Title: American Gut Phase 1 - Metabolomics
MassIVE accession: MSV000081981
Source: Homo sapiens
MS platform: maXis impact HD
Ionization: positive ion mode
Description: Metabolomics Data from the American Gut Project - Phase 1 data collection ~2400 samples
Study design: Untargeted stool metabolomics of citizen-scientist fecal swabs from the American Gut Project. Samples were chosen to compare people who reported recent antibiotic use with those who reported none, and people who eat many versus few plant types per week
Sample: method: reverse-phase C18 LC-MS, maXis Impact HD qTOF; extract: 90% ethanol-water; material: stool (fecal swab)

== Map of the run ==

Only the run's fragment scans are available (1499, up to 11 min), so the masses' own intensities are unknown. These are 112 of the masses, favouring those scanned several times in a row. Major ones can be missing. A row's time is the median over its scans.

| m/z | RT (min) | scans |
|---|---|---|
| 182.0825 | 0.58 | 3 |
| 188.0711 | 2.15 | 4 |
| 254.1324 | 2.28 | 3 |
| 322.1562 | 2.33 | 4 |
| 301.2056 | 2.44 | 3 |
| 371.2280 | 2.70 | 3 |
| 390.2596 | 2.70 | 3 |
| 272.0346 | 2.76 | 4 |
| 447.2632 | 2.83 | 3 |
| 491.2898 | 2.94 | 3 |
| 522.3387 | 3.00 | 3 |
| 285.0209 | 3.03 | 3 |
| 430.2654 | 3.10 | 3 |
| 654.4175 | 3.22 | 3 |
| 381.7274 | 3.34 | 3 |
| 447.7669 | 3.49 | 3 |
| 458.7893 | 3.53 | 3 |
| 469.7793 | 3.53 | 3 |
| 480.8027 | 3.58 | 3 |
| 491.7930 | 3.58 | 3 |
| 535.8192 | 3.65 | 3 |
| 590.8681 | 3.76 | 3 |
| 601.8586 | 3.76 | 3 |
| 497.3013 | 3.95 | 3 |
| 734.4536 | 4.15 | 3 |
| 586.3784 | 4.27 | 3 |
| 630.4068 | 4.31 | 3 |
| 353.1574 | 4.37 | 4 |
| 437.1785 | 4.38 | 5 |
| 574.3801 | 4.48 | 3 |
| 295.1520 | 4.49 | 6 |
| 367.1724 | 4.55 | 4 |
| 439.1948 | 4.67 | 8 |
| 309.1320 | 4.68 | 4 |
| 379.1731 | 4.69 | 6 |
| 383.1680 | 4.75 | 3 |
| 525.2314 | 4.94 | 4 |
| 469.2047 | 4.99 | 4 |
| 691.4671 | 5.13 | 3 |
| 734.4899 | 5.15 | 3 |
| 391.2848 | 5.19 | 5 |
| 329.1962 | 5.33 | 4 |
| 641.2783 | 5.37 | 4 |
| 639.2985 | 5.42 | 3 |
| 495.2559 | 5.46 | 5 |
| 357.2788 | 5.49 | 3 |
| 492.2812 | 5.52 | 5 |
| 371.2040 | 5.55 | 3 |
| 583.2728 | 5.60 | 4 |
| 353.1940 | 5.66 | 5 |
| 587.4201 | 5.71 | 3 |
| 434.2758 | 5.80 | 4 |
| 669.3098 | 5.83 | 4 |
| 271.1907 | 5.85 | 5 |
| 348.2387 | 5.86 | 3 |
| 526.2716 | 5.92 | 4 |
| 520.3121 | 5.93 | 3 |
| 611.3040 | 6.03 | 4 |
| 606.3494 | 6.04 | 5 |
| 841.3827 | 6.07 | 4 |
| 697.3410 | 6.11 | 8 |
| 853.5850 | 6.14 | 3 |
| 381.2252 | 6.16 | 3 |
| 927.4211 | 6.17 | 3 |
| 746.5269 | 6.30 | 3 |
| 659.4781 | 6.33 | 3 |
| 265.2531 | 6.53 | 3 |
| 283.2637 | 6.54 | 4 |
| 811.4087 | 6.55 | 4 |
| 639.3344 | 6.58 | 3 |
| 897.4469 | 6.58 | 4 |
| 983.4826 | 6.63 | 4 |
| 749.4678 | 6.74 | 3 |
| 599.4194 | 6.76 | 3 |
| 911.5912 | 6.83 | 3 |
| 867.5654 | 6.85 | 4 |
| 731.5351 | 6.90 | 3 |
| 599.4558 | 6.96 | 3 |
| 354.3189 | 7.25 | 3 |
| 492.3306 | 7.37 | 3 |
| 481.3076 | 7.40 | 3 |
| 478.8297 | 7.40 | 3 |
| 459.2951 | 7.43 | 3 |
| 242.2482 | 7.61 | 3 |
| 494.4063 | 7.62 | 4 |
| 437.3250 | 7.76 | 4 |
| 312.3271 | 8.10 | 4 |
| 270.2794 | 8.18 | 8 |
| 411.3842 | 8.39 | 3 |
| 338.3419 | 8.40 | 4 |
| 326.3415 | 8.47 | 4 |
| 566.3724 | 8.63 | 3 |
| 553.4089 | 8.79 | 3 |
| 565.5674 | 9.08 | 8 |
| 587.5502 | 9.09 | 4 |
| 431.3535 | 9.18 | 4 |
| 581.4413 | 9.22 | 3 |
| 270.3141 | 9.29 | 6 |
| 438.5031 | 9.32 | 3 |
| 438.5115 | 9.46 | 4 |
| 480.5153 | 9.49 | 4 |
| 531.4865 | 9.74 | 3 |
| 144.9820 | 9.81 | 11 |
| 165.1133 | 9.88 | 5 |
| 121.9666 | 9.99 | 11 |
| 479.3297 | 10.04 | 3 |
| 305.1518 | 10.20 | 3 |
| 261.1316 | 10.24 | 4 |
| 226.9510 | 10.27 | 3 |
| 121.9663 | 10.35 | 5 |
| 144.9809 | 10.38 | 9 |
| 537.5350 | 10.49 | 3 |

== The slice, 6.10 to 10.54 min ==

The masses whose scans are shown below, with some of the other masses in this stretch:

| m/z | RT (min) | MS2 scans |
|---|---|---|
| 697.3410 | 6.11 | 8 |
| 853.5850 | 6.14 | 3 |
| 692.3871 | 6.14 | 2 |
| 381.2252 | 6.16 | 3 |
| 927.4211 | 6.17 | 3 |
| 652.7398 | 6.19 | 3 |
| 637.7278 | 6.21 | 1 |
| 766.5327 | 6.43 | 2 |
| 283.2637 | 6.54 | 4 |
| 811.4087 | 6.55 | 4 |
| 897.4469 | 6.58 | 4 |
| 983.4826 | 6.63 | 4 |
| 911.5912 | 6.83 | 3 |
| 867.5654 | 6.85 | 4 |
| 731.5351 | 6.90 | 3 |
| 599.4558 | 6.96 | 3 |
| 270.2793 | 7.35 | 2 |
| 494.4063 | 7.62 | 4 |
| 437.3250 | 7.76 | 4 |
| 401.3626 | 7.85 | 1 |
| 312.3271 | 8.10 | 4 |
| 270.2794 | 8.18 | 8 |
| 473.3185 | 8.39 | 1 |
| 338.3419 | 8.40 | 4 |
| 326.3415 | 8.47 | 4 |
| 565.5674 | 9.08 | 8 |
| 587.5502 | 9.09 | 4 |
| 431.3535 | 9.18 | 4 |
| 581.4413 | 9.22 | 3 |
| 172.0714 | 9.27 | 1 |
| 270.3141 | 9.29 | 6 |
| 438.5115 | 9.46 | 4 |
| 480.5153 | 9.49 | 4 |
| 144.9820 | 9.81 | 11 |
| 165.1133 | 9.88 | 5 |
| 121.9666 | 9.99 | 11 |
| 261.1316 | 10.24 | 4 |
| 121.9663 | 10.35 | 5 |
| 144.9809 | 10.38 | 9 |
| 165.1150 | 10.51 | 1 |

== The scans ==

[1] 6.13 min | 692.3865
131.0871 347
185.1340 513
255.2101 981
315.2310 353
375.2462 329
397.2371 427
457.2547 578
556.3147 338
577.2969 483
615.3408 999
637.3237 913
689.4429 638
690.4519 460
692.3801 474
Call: Best ion formula, uncertain: C33H58NO14+. This scan alone may not settle the call.

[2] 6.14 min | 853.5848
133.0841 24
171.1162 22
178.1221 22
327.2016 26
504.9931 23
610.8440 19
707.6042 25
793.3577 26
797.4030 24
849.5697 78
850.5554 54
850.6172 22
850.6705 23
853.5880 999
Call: Best ion formula, uncertain: C42H86NaO15+. Another ion of the same compound would help confirm this.

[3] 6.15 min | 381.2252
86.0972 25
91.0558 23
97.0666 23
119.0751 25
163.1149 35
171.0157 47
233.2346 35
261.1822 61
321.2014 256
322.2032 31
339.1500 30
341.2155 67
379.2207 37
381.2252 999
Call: Best ion formula, uncertain: C19H34NaO6+. This scan alone may not settle the call.

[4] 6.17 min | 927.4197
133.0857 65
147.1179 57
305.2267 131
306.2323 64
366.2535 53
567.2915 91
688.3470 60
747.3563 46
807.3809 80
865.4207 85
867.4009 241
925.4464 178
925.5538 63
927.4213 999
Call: Neutral losses: C2H4O2 to 867.4009, C6H12O6 to 747.3563. Best ion formula, uncertain: C43H68NaO20+. This scan alone may not settle the call.

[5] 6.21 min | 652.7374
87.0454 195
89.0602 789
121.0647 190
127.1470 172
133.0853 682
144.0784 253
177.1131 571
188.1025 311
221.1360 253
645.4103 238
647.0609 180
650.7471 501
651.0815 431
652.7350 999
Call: Low-mass fragments fit 127.1470 C9H19+, 89.0602 C4H9O2+. Possible markers: 89.0602 (polyethylene glycol unit). No formula scored well. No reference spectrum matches.

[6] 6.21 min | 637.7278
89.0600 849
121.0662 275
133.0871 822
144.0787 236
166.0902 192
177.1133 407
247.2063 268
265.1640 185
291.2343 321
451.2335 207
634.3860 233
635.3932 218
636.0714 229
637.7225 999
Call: Low-mass fragments fit 89.0600 C4H9O2+. Possible markers: 89.0600 (polyethylene glycol unit). No formula scored well. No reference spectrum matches.

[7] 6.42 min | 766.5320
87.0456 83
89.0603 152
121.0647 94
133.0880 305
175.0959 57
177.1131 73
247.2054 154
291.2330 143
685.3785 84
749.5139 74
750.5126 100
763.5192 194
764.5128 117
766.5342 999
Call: The ion is C39H76NO13+.

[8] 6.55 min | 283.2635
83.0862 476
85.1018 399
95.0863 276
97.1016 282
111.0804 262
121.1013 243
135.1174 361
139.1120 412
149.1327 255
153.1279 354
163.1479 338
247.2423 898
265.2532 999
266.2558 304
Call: The ion is C18H35O2+.

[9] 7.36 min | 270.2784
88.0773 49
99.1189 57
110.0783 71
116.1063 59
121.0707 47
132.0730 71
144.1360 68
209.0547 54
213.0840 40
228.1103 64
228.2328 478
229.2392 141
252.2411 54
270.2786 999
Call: Ion C17H36NO+, likely [M+H]+ of C17H35NO; structure open.
Possible structures for C17H35NO [M+H]+ (probability):
- N-propyltetradecanamide, CCCCCCCCCCCCCC(=O)NCCC, p=0.18
- N-(propan-2-yl)tetradecanamide, CCCCCCCCCCCCCC(=O)NC(C)C, p=0.03
- something else, p=0.79

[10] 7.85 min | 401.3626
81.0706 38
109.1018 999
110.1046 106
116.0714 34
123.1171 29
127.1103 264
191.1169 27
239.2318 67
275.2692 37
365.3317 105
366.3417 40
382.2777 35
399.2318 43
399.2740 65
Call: The ion is C24H49O4+. Another ion of the same compound would help confirm this.

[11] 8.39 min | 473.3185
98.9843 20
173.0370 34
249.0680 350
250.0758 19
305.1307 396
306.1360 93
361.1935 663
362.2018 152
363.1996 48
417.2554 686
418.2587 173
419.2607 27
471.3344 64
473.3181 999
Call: Ion C29H46O3P+, likely [M+H]+ of C29H45O3P; structure open.
Possible structures for C29H45O3P [M+H]+ (probability):
- CC(C)(C)c1ccc(OP(C)(=O)Oc2ccc(C(C)(C)C)cc2C(C)(C)C)c(C(C)(C)C)c1, p=0.25
- bis(2,4-ditert-butylphenyl) methyl phosphite, COP(Oc1ccc(C(C)(C)C)cc1C(C)(C)C)Oc1ccc(C(C)(C)C)cc1C(C)(C)C, p=0.14
- Cc1cc(C(C)(C)C)c(OP(O)Oc2ccc(C(C)(C)C)cc2C(C)(C)C)c(C(C)(C)C)c1, p=0.11
- something else, p=0.50

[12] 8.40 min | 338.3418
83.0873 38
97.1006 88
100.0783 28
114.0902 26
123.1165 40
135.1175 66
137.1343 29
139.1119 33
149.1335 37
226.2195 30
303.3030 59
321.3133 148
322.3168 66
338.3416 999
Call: Ion C22H44NO+, likely [M+H]+ of C22H43NO; structure open. Class: Fatty Acyls.

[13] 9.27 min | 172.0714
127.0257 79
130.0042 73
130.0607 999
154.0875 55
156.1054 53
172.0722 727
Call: Ion C6H10N3O3+, likely [M+H]+ of C6H9N3O3; structure open.

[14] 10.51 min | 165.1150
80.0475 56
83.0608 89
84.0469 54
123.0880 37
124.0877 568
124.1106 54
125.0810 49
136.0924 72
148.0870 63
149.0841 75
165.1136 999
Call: Low-mass fragments fit 83.0608 C4H7N2+. No formula scored well. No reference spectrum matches.

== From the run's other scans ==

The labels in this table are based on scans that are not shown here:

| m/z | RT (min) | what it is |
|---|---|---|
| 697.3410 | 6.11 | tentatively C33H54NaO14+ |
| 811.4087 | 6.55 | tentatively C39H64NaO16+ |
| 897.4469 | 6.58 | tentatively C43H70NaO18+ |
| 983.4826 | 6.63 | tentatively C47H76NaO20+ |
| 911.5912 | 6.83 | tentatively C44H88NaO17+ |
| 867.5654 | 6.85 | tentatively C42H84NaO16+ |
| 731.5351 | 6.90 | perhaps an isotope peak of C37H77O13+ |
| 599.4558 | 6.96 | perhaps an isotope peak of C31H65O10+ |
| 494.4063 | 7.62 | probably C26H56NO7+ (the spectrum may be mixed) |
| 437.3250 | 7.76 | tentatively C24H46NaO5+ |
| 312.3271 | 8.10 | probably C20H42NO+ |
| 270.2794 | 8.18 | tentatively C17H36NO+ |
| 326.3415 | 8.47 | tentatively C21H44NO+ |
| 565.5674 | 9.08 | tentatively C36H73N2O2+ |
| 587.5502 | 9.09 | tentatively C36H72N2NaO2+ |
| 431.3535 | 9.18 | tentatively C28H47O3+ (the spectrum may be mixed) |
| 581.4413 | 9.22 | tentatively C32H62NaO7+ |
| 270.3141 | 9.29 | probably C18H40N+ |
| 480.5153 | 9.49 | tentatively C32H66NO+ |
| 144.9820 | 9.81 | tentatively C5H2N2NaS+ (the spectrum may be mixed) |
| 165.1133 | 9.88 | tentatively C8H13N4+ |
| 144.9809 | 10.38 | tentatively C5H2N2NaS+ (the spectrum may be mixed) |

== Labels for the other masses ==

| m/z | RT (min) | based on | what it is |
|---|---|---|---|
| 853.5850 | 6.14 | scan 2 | tentatively C42H86NaO15+ |
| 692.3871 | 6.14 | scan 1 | tentatively C33H58NO14+ |
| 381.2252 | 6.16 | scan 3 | tentatively C19H34NaO6+ |
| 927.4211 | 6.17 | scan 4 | tentatively C43H68NaO20+ |
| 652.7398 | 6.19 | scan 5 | unassigned |
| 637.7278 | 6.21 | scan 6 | unassigned |
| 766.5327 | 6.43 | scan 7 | C39H76NO13+, in a PEG-type series, so probably a contaminant |
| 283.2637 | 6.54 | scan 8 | C18H35O2+ |
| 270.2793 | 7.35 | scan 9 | probably C17H35NO [M+H]+ |
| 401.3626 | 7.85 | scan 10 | probably C24H49O4+ |
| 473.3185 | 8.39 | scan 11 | probably C29H45O3P [M+H]+ |
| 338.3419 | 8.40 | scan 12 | probably C22H43NO [M+H]+ |
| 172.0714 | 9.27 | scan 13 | probably C6H9N3O3 [M+H]+ |
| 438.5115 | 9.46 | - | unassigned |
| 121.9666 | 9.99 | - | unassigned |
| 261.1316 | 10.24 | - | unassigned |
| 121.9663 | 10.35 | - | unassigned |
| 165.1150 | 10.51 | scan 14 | unassigned |